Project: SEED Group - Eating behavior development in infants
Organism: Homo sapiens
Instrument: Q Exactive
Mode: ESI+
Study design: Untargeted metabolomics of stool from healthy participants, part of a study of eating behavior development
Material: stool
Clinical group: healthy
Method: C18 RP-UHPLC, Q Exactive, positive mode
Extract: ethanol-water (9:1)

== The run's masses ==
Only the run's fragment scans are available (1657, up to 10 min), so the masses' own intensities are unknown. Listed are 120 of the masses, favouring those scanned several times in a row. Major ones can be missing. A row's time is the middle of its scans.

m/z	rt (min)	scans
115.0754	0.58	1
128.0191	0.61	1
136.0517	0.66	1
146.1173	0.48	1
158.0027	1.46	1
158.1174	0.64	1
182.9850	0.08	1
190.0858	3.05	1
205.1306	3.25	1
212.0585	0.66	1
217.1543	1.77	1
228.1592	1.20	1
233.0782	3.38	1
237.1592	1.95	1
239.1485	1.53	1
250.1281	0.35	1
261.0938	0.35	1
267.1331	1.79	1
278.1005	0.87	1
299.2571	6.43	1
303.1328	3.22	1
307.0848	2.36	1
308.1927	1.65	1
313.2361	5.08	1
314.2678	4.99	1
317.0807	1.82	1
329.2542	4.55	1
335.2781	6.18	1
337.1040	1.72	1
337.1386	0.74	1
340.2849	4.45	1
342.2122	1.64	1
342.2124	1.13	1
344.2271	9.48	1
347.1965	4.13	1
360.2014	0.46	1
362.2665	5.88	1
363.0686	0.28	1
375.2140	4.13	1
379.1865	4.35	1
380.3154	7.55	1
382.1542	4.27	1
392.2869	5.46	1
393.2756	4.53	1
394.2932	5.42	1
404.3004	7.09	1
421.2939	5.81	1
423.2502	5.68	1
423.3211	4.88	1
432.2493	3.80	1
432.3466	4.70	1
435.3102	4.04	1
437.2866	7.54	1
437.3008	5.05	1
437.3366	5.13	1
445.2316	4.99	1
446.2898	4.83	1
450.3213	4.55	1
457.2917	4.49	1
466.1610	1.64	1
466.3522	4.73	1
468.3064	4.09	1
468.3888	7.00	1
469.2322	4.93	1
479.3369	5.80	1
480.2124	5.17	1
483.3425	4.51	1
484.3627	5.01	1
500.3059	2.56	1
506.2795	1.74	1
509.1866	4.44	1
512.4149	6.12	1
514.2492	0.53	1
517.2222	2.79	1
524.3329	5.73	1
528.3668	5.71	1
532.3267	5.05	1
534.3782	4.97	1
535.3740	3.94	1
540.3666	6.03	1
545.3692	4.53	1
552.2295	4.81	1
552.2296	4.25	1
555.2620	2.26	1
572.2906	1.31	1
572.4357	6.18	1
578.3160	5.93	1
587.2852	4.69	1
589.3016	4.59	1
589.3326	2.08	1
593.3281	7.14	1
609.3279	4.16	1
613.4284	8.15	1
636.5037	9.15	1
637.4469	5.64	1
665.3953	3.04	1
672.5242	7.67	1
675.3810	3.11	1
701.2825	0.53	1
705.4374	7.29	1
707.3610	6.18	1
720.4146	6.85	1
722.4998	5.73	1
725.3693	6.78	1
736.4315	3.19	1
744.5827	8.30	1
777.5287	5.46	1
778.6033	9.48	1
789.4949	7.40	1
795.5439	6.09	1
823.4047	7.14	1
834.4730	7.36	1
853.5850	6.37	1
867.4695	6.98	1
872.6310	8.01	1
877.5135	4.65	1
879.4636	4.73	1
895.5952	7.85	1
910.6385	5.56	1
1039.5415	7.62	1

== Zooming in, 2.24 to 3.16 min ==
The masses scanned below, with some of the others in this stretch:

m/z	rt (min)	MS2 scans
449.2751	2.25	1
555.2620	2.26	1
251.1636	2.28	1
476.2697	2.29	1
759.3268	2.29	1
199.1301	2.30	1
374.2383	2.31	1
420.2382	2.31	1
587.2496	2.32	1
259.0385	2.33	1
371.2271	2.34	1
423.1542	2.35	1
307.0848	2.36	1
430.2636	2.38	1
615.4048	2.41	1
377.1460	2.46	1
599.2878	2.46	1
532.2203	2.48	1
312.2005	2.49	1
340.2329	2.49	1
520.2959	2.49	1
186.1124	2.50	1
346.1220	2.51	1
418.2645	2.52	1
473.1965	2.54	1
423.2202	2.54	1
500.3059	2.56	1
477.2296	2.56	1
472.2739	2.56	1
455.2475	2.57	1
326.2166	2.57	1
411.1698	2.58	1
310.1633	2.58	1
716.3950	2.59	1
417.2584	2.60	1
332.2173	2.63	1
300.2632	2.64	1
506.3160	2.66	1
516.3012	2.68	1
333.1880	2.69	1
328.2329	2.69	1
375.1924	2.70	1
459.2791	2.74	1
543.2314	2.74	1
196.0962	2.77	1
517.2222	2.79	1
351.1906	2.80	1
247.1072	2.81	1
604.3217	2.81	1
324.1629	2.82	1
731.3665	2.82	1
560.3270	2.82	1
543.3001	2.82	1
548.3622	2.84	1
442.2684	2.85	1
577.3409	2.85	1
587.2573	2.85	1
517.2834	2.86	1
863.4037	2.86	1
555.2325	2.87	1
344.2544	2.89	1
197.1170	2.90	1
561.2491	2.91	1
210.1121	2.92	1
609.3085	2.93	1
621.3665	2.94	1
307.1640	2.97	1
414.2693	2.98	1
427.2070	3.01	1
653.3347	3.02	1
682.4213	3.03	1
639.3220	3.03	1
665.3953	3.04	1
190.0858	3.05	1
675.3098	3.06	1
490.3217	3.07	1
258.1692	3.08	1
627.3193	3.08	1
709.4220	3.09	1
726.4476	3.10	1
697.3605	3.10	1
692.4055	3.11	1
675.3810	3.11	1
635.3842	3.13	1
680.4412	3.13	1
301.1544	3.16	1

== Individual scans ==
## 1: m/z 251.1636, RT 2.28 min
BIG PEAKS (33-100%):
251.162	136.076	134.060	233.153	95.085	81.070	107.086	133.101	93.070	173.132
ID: Mass differences fit H2O to 233.153. Fragments with one fitting formula: 173.132 C13H17+, 133.101 C10H13+, 107.086 C8H11+, 95.085 C7H11+, 93.070 C7H9+, 81.070 C6H9+.

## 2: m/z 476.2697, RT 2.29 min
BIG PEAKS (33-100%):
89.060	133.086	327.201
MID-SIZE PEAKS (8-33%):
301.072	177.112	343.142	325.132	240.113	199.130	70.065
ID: Ion C19H42NO12+, likely [M+NH4]+ of C19H38O12; structure open. Estimated probability 0.75.
Structure candidates for C19H38O12 [M+NH4]+, most likely first: OCCOCCOCCOCCOCCOCCOCCOC1OCC(O)C(O)C1O (in silico) (0.14); OCCOCCOCCOCCOCCOCCOCCOC1OC(CO)C(O)C1O (in silico) (0.03); not listed (0.83)
Fragment ions: 89.060 = C4H9O2+; 133.086 = C6H13O3+; 177.112 = C8H17O4+; 327.201 = C14H31O8+ (C5H11NO4 lost)

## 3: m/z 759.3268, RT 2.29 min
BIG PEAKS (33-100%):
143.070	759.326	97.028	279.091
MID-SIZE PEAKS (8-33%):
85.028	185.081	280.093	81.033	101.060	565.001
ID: Fragments with one fitting formula: 101.060 C5H9O2+, 97.028 C5H5O2+, 85.028 C4H5O2+, 81.033 C5H5O+. Candidate ion formulas, none certain: C45H47N2O9+, score 0.11.

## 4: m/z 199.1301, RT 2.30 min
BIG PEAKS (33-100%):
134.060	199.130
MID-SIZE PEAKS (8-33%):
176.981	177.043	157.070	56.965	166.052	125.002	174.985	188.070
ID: No annotation.

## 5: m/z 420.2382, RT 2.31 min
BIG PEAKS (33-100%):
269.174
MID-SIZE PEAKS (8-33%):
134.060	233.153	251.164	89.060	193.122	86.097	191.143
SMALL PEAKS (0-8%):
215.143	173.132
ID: Candidate ion formulas, none certain: C23H34NO6+, score 0.76. If C23H34NO6+: peaks explained: 269.174 C15H25O4+, 251.164 C15H23O3+, 233.153 C15H21O2+, 215.143 C15H19O+, 193.122 C12H17O2+, 191.143 C13H19O+, 173.132 C13H17+.

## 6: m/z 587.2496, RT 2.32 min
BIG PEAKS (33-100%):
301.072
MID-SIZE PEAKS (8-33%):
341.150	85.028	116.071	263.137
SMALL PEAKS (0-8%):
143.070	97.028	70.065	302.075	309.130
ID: Fragments with one fitting formula: 143.070 C7H11O3+, 116.071 C5H10NO2+, 85.028 C4H5O2+, 70.065 C4H8N+.

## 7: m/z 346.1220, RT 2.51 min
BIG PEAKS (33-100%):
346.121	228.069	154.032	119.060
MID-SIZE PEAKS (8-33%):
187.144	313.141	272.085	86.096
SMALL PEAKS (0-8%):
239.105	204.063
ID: Ion C17H20N3O3S+, likely [M+H]+ of C17H19N3O3S; structure open. Estimated probability 0.95.
Structure candidates for C17H19N3O3S [M+H]+, most likely first: Cc1c(OCC(O)CO)ccnc1CSc1nc2ccccc2[nH]1 (in silico) (0.22); not listed (0.78)
Fragment ions: 86.096 = C5H12N+; 119.060 = C7H7N2+; 154.032 = C7H8NOS+ (C10H12N2O2 lost); 228.069 = C10H14NO3S+ (C7H6N2 lost); 272.085 = C14H14N3OS+ (C3H6O2 lost); 313.141 = C17H19N3O3+•; 346.121 = precursor

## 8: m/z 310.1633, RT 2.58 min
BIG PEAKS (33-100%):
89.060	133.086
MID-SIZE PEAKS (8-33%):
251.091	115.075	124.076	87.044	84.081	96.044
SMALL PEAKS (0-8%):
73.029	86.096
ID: Mass differences fit C3H9N to 251.091. Fragments with one fitting formula: 133.086 C6H13O3+, 124.076 C7H10NO+, 89.060 C4H9O2+, 87.044 C4H7O2+, 86.096 C5H12N+, 84.081 C5H10N+, 73.029 C3H5O2+. Possible markers: 133.086 (polyethylene glycol unit), 89.060 (polyethylene glycol unit). Candidate ion formulas, none certain: C16H24NO5+, score 0.35.

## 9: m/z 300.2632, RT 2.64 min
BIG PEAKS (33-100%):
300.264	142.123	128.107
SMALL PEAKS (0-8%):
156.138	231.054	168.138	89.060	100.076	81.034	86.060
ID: Formula only (level 4): C16H33N3O2, [M+H]+.
Fragment ions: 81.034 = C5H5O+; 86.060 = C4H8NO+; 100.076 = C5H10NO+; 128.107 = C7H14NO+ (C9H20N2O lost); 142.123 = C8H16NO+ (C8H18N2O lost); 156.138 = C9H18NO+ (C7H16N2O lost); 168.138 = C10H18NO+ (C6H16N2O lost); 300.264 = precursor

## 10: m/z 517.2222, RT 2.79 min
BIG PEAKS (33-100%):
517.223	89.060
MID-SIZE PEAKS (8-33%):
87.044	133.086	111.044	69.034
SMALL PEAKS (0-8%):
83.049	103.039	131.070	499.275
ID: Fragments with one fitting formula: 131.070 C6H11O3+, 111.044 C6H7O2+, 103.039 C4H7O3+, 89.060 C4H9O2+, 87.044 C4H7O2+, 83.049 C5H7O+, 69.034 C4H5O+. Possible markers: 89.060 (polyethylene glycol unit). Candidate ion formulas, none certain: C31H33O7+, score 0.46; C19H37N2O14+, score 0.45.

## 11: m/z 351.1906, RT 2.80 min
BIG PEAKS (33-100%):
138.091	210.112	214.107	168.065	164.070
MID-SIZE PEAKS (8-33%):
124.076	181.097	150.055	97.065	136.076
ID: Candidate ion formulas, none certain: C18H27N2O5+, score 0.54. The first would be C18H26N2O5 as [M+H]+. If C18H27N2O5+: peaks explained: 214.107 C10H16NO4+, 210.112 C11H16NO3+, 181.097 C9H13N2O2+, 168.065 C8H10NO3+, 164.070 C9H10NO2+, 150.055 C8H8NO2+, 138.091 C8H12NO+, 136.076 C8H10NO+, 124.076 C7H10NO+, 97.065 C6H9O+.

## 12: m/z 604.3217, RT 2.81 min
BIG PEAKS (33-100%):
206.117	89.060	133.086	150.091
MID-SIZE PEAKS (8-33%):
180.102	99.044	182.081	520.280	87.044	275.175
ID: Fragments with one fitting formula: 150.091 C9H12NO+, 133.086 C6H13O3+, 89.060 C4H9O2+, 87.044 C4H7O2+. Possible markers: 133.086 (polyethylene glycol unit), 89.060 (polyethylene glycol unit). Candidate ion formulas, none certain: C31H46N3O9+, score 0.21.

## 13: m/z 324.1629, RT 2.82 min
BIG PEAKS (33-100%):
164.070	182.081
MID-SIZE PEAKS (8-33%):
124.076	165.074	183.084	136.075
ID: Candidate ion formulas, none certain: C17H26NO3S+, score 0.42.

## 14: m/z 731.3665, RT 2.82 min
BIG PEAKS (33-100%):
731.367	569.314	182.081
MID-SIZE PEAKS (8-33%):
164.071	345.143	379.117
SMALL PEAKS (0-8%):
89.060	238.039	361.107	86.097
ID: Mass differences fit C6H10O5 to 569.314. Fragments with one fitting formula: 89.060 C4H9O2+, 86.097 C5H12N+. Possible markers: 89.060 (polyethylene glycol unit).

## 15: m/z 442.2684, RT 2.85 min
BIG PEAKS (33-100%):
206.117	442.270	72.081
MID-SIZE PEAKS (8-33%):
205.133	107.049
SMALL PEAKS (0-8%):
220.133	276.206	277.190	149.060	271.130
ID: Ion C25H36N3O4+, likely [M+H]+ of C25H35N3O4; structure open. Estimated probability 0.96. Likely class: Phenols.
Structure candidates for C25H35N3O4 [M+H]+, most likely first: NCCCCN(CCCNC(=O)CCc1ccc(O)cc1)C(=O)CCc1ccc(O)cc1 (in silico) (0.17); O=C(CCc1ccc(O)cc1)NCCCCNCCCNC(=O)CCc1ccc(O)cc1 (in silico) (0.03); not listed (0.80)
Fragment ions: 72.081 = C4H10N+; 107.049 = C7H7O+; 149.060 = C9H9O2+; 205.133 = C12H17N2O+; 206.117 = C12H16NO2+; 220.133 = C13H18NO2+; 276.206 = C16H26N3O+ (C9H10O3 lost); 277.190 = C16H25N2O2+ (C9H11NO2 lost); 442.270 = precursor

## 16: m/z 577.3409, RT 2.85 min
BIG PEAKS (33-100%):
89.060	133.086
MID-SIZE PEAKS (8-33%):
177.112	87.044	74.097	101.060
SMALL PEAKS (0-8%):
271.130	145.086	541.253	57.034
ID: Ion C25H53O14+, likely [M+H]+ of C25H52O14; structure open. Estimated probability 0.91.
Fragment ions: 87.044 = C4H7O2+; 89.060 = C4H9O2+; 101.060 = C5H9O2+; 133.086 = C6H13O3+; 145.086 = C7H13O3+; 177.112 = C8H17O4+

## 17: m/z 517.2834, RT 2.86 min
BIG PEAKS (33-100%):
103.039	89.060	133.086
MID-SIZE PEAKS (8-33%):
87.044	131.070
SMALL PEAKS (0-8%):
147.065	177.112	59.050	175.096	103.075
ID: Level 4: C22H44O13 | [M+H]+.
Fragment ions: 59.050 = C3H7O+; 87.044 = C4H7O2+; 89.060 = C4H9O2+; 103.039 = C4H7O3+; 131.070 = C6H11O3+; 133.086 = C6H13O3+; 147.065 = C6H11O4+; 177.112 = C8H17O4+

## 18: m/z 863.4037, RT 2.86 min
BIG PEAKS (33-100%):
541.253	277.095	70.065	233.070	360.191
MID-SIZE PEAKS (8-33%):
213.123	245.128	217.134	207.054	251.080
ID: Fragments with one fitting formula: 70.065 C4H8N+. Possible markers: 70.065 (proline immonium).

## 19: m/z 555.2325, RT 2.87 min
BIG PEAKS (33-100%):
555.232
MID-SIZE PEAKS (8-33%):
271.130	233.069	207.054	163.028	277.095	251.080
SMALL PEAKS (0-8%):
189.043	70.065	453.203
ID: Fragments with one fitting formula: 70.065 C4H8N+. Possible markers: 70.065 (proline immonium).

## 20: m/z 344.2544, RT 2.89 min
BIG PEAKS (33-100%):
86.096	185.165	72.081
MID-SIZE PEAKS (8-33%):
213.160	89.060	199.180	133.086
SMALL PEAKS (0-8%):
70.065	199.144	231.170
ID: Ion C17H34N3O4+, likely [M+H]+ of C17H33N3O4; structure open. Estimated probability 0.97. Likely class: Polypeptides.
Structure candidates for C17H33N3O4 [M+H]+, most likely first: Val-Ile-Ile, CCC(C)C(NC(=O)C(NC(=O)C(N)C(C)C)C(C)CC)C(=O)O (0.06); Val-Ile-Leu, CCC(C)C(NC(=O)C(N)C(C)C)C(=O)NC(CC(C)C)C(=O)O (0.04); Val-Leu-Ile, CCC(C)C(NC(=O)C(CC(C)C)NC(=O)C(N)C(C)C)C(=O)O (0.03); not listed (0.87)
Fragment ions: 70.065 = C4H8N+; 72.081 = C4H10N+; 86.096 = C5H12N+; 185.165 = C10H21N2O+ (C7H13NO3 lost); 199.144 = C10H19N2O2+ (C7H15NO2 lost); 199.180 = C11H23N2O+ (C6H11NO3 lost); 213.160 = C11H21N2O2+ (C6H13NO2 lost); 231.170 = C11H23N2O3+ (C6H11NO lost)

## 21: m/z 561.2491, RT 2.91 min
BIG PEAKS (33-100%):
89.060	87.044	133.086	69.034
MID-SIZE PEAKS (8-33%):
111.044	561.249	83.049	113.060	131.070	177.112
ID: Appears at about the same time as scan 17, and the two masses fit one molecule, C22H44O13, as [M+H]+ there and [M+2Na-H]+ here. Without that clue: Fragments with one fitting formula: 133.086 C6H13O3+, 131.070 C6H11O3+, 113.060 C6H9O2+, 111.044 C6H7O2+, 89.060 C4H9O2+, 87.044 C4H7O2+, 83.049 C5H7O+, 69.034 C4H5O+. Possible markers: 133.086 (polyethylene glycol unit), 89.060 (polyethylene glycol unit). Candidate ion formulas, none certain: C33H37O8+, score 0.09.

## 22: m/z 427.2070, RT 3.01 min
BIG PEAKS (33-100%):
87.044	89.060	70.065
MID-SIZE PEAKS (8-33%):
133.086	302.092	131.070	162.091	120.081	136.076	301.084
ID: Ion C20H31N2O8+, likely [M+H]+ of C20H30N2O8; structure open. A better scan would help confirm this. Estimated probability 0.85.
Fragment ions: 70.065 = C4H8N+; 87.044 = C4H7O2+; 89.060 = C4H9O2+; 120.081 = C8H10N+; 131.070 = C6H11O3+; 133.086 = C6H13O3+; 136.076 = C8H10NO+; 162.091 = C10H12NO+

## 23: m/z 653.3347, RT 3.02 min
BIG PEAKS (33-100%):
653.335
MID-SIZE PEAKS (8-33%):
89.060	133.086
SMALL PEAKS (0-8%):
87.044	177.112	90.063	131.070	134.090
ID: Fragments with one fitting formula: 133.086 C6H13O3+, 89.060 C4H9O2+, 87.044 C4H7O2+. Possible markers: 133.086 (polyethylene glycol unit), 89.060 (polyethylene glycol unit).

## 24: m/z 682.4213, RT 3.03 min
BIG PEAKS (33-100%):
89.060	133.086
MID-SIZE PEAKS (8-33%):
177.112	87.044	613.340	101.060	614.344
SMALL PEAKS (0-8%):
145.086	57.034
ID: Ion C29H64NO16+, likely [M+NH4]+ of C29H60O16; structure open. A better scan would help confirm this. Estimated probability 0.74.
Structure candidates for C29H60O16 [M+NH4]+, most likely first: OCCOCCOCCOCCOCCOCCOCCOCC(O)COCCOCCOCCOCCOCCOCCO (in silico) (0.07); COC(O)COCCOCCOCCOCCOCCOCCOCCOCCOCCOCCOCCOCCOCCO (0.04); OCCOCCOCCOCCOCCOCCOCC(O)CC(O)COCCOCCOCCOCCOCCOCCO (in silico) (0.03); not listed (0.86)
Fragment ions: 87.044 = C4H7O2+; 89.060 = C4H9O2+; 101.060 = C5H9O2+; 133.086 = C6H13O3+; 145.086 = C7H13O3+; 177.112 = C8H17O4+

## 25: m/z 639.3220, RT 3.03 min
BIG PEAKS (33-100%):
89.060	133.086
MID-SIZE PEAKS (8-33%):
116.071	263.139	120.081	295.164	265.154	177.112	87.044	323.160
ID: Ion formula probably C30H47N4O11+. The call may need more than this one scan. Estimated probability 0.53.
Structure candidates for C30H46N4O11 [M+H]+, most likely first: CC(C)CC(NC(=O)C(NCC(=O)C(O)C(O)C(O)CO)C(C)O)C(=O)NC(Cc1ccccc1)C(=O)N1CCCC1C(=O)O (in silico) (0.05); CCC(C)C(NC(=O)C(NCC(=O)C(O)C(O)C(O)CO)C(C)O)C(=O)NC(Cc1ccccc1)C(=O)N1CCCC1C(=O)O (in silico) (0.05); not listed (0.90)
Fragment ions: 87.044 = C4H7O2+; 89.060 = C4H9O2+; 116.071 = C5H10NO2+; 120.081 = C8H10N+; 133.086 = C6H13O3+; 177.112 = C8H17O4+; 263.139 = C14H19N2O3+; 265.154 = C14H21N2O3+; 295.164 = C15H23N2O4+; 323.160 = C16H23N2O5+

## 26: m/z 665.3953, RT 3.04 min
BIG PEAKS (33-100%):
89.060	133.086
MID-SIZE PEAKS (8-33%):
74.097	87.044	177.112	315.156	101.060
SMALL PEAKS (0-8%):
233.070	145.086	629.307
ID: Comes out with scan 24, and the two masses fit one molecule, C29H60O16, as [M+NH4]+ there and [M+H]+ here. So this ion is probably C29H61O16+.
Structure candidates for C29H60O16 [M+H]+, most likely first: OCCOCCOCCOCCOCCOCCOCCOCC(O)COCCOCCOCCOCCOCCOCCO (in silico) (0.05); OCCOCCOCCOCCOCCOCCOCCOCCOCCOCCOCCOCCOCCOCC(O)CO (in silico) (0.03); OCCOCCOCCOCCOCCOCCOCCOCOCCOCCOCCOCCOCCOCCOCCO (in silico) (0.03); not listed (0.89)
Fragment ions: 87.044 = C4H7O2+; 89.060 = C4H9O2+; 101.060 = C5H9O2+; 133.086 = C6H13O3+; 145.086 = C7H13O3+; 177.112 = C8H17O4+

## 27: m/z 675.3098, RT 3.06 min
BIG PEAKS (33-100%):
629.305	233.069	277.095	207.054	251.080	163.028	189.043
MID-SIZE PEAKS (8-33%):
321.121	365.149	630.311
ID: Mass differences fit CH2O2 to 629.305.

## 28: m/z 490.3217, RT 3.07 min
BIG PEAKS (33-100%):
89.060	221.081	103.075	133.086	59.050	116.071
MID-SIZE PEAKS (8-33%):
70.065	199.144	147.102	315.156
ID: Ion formula probably C21H48NO11+. Estimated probability 0.89. Likely class: Organooxygen compounds.
Fragment ions: 59.050 = C3H7O+; 89.060 = C4H9O2+; 103.075 = C5H11O2+; 133.086 = C6H13O3+; 147.102 = C7H15O3+; 221.081 = C12H13O4+

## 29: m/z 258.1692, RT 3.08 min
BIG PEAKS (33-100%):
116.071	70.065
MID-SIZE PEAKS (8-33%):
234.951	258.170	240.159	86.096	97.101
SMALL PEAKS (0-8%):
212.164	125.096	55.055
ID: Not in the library, but it fragments like 3-hydroxyundecanoyl proline (CCCCCCCCC(O)CC(=O)N1CCCC1C(=O)O) offset by -42.0470 = -C3H6. Formula C13H23NO4, [M+H]+. Most simply C3H6 fewer (shorter chain), position undetermined. The scaffold is a hypothesis.
Fragment ions: 55.055 = C4H7+; 70.065 = C4H8N+ (C9H16O4 lost); 97.101 = C7H13+ (C6H11NO4 lost); 116.071 = C5H10NO2+ (C8H14O2 lost); 125.096 = C8H13O+ (C5H11NO3 lost); 212.164 = C12H22NO2+ (CH2O2 lost); 240.159 = C13H22NO3+ (H2O lost); 258.170 = precursor

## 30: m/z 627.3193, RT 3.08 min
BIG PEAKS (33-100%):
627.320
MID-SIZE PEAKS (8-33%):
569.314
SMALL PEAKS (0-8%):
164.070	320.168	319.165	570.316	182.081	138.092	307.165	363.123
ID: Ion formula probably C26H52NaO15+. A better scan would help confirm this. Estimated probability 0.70.

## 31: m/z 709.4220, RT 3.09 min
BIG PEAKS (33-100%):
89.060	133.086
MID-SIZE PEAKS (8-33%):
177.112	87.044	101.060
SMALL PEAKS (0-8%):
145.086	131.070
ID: Ion formula probably C31H65O17+. Another ion of the same compound would help confirm this. Estimated probability 0.82.
Fragment ions: 87.044 = C4H7O2+; 89.060 = C4H9O2+; 101.060 = C5H9O2+; 133.086 = C6H13O3+; 145.086 = C7H13O3+; 177.112 = C8H17O4+

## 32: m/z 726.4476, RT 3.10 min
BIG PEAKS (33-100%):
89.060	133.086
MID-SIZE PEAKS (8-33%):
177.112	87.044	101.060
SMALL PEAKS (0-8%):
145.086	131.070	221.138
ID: Ion C31H68NO17+, likely [M+NH4]+ of C31H64O17; structure open. Estimated probability 0.81. Likely class: Glycerolipids.
Structure candidates for C31H64O17 [M+NH4]+, most likely first: OCCOCCOCCOCCOCCOCCOCCOCC(O)COCCOCCOCCOCCOCCOCCOCCO (in silico) (0.07); OCCOCCOCCOCCOCCOCCOCCOCCOCC(O)COCCOCCOCCOCCOCCOCCO (in silico) (0.03); not listed (0.90)
Fragment ions: 87.044 = C4H7O2+; 89.060 = C4H9O2+; 101.060 = C5H9O2+; 133.086 = C6H13O3+; 145.086 = C7H13O3+; 177.112 = C8H17O4+

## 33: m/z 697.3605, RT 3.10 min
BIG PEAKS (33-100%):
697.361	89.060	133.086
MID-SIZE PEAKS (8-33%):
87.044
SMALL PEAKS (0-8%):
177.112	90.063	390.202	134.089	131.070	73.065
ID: Ion formula probably C32H57O16+. A better scan would help confirm this. Estimated probability 0.69.
Fragment ions: 87.044 = C4H7O2+; 89.060 = C4H9O2+; 133.086 = C6H13O3+; 177.112 = C8H17O4+; 697.361 = precursor

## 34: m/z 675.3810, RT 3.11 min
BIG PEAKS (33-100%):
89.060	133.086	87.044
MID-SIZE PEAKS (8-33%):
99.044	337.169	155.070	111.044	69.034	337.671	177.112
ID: Ion formula probably C30H59O16+. Estimated probability 0.72.
Fragment ions: 69.034 = C4H5O+; 87.044 = C4H7O2+; 89.060 = C4H9O2+; 99.044 = C5H7O2+; 111.044 = C6H7O2+; 133.086 = C6H13O3+; 155.070 = C8H11O3+; 177.112 = C8H17O4+

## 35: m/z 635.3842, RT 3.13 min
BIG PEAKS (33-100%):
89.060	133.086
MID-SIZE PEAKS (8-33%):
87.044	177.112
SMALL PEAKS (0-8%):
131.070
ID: [M+H]+ of C28H58O15, probably HO-PEG14-OH, OCCOCCOCCOCCOCCOCCOCCOCCOCCOCCOCCOCCOCCOCCO. Estimated probability 0.83. Likely class: Organooxygen compounds.
Structure candidates for C28H58O15 [M+H]+, most likely first: HO-PEG14-OH, OCCOCCOCCOCCOCCOCCOCCOCCOCCOCCOCCOCCOCCOCCO (0.83); not listed (0.17)
Fragment ions: 87.044 = C4H7O2+; 89.060 = C4H9O2+; 133.086 = C6H13O3+; 177.112 = C8H17O4+

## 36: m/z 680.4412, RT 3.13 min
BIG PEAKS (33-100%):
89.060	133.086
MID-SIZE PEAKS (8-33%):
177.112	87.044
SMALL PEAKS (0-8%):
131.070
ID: Ion C30H66NO15+, likely [M+NH4]+ of C30H62O15; structure open. Estimated probability 0.87.
Structure candidates for C30H62O15 [M+NH4]+, most likely first: CCOCCOCCOCCOCCOCCOCCOCCOCCOCCOCCOCCOCCOCCOCCO (0.43); OCCOCCOCCOCCOCCOCCOCCCCOCCOCCOCCOCCOCCOCCOCCO (0.17); not listed (0.40)
Fragment ions: 87.044 = C4H7O2+; 89.060 = C4H9O2+; 133.086 = C6H13O3+; 177.112 = C8H17O4+

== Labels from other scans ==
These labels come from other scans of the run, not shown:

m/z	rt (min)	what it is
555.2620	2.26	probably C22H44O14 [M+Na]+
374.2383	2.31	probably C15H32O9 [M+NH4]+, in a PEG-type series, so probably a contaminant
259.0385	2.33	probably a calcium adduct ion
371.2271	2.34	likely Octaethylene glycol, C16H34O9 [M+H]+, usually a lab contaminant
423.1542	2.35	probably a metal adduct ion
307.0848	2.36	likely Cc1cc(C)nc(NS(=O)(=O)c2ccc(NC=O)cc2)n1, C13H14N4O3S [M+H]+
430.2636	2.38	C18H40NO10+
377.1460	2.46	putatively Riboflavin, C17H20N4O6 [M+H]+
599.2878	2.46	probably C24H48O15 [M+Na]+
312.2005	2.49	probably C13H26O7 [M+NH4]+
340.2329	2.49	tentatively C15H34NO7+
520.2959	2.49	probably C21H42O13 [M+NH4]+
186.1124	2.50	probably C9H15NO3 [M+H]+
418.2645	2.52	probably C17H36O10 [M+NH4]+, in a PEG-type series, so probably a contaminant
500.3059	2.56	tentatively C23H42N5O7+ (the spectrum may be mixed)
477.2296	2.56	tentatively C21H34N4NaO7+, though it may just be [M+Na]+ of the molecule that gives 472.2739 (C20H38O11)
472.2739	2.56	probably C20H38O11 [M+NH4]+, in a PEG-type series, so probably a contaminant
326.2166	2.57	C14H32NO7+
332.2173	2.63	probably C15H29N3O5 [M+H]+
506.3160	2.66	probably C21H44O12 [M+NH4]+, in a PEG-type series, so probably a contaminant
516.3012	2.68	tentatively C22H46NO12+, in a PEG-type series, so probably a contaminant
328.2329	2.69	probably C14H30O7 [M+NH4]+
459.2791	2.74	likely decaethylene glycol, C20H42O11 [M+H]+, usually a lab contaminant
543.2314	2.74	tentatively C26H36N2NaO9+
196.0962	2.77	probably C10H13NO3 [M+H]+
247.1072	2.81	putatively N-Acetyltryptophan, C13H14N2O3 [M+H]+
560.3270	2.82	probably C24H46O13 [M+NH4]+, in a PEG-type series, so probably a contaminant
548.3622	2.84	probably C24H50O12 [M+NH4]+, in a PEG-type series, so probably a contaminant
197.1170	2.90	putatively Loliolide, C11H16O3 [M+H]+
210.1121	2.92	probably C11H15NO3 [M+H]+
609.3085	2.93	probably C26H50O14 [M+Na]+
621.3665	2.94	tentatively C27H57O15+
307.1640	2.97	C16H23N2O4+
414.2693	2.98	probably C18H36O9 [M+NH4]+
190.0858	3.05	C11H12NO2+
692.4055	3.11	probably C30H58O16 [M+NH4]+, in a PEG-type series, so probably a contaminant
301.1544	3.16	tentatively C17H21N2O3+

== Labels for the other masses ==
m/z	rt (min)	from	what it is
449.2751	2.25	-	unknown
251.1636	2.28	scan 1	unknown
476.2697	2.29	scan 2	probably C19H38O12 [M+NH4]+
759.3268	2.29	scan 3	unknown
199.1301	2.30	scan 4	unknown
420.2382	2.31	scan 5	unknown
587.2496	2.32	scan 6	unknown
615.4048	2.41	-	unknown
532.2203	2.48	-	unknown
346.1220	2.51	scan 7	probably C17H19N3O3S [M+H]+
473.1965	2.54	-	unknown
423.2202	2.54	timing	probably [M+Na]+ of the molecule that gives 418.2645 (C17H36O10), in a PEG-type series, so probably a contaminant
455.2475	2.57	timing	probably [M+H]+ of the molecule that gives 472.2739 (C20H38O11), in a PEG-type series, so probably a contaminant
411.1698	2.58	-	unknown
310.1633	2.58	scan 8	unknown
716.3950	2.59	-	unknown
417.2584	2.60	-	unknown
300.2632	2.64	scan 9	probably C16H33N3O2 [M+H]+
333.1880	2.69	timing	probably [M+Na]+ of the molecule that gives 328.2329 (C14H30O7)
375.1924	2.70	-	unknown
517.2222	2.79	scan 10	unknown
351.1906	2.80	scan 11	unknown
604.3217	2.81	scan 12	unknown
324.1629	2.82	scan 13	unknown
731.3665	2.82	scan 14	unknown
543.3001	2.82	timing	probably [M+H]+ of the molecule that gives 560.3270 (C24H46O13), in a PEG-type series, so probably a contaminant
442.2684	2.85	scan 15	probably C25H35N3O4 [M+H]+
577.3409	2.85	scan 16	probably C25H52O14 [M+H]+
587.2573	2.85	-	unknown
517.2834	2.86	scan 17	probably C22H44O13 [M+H]+
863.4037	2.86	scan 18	unknown
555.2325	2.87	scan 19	unknown
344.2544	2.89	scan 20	probably C17H33N3O4 [M+H]+
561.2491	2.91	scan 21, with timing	probably [M+2Na-H]+ of the molecule that gives 517.2834 (C22H44O13)
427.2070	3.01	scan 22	probably C20H30N2O8 [M+H]+
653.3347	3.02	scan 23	unknown
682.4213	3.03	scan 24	probably C29H60O16 [M+NH4]+, in a PEG-type series, so probably a contaminant
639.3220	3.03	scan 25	tentatively C30H47N4O11+
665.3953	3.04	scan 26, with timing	probably [M+H]+ of the molecule that gives 682.4213 (C29H60O16), in a PEG-type series, so probably a contaminant
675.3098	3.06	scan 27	unknown
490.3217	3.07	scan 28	tentatively C21H48NO11+
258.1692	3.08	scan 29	probably C13H23NO4 [M+H]+
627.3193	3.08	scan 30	tentatively C26H52NaO15+
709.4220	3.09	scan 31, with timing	probably [M+H]+ of the molecule that gives 726.4476 (C31H64O17), in a PEG-type series, so probably a contaminant
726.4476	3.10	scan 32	probably C31H64O17 [M+NH4]+, in a PEG-type series, so probably a contaminant
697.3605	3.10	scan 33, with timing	tentatively C32H57O16+, though it may just be [M+Na]+ of the molecule that gives 692.4055 (C30H58O16)
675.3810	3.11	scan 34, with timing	probably [M+H]+ of the molecule that gives 692.4055 (C30H58O16), in a PEG-type series, so probably a contaminant
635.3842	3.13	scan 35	likely HO-PEG14-OH, C28H58O15 [M+H]+, usually a lab contaminant
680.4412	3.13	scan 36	probably C30H62O15 [M+NH4]+, in a PEG-type series, so probably a contaminant

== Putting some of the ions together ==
- At 2.52 min, 2 masses probably come from one molecule, C17H36O10, in a PEG-type series, so probably a contaminant: 418.2645 [M+NH4]+ and 423.2202 [M+Na]+.
- At 2.56 min, 2 masses probably come from one molecule, C20H38O11, in a PEG-type series, so probably a contaminant: 472.2739 [M+NH4]+ and 455.2475 [M+H]+.
- At 2.69 min, 2 masses probably come from one molecule, C14H30O7: 328.2329 [M+NH4]+ and 333.1880 [M+Na]+.
- At 2.82 min, 2 masses probably come from one molecule, C24H46O13, in a PEG-type series, so probably a contaminant: 560.3270 [M+NH4]+ and 543.3001 [M+H]+.
- At 2.86 min, 2 masses probably come from one molecule, C22H44O13: 517.2834 [M+H]+ and 561.2491 [M+2Na-H]+.
- At 3.03 min, 2 masses probably come from one molecule, C29H60O16, in a PEG-type series, so probably a contaminant: 682.4213 [M+NH4]+ and 665.3953 [M+H]+.
- At 3.10 min, 2 masses probably come from one molecule, C31H64O17, in a PEG-type series, so probably a contaminant: 726.4476 [M+NH4]+ and 709.4220 [M+H]+.
- At 3.11 min, 2 masses probably come from one molecule, C30H58O16, in a PEG-type series, so probably a contaminant: 692.4055 [M+NH4]+ and 675.3810 [M+H]+.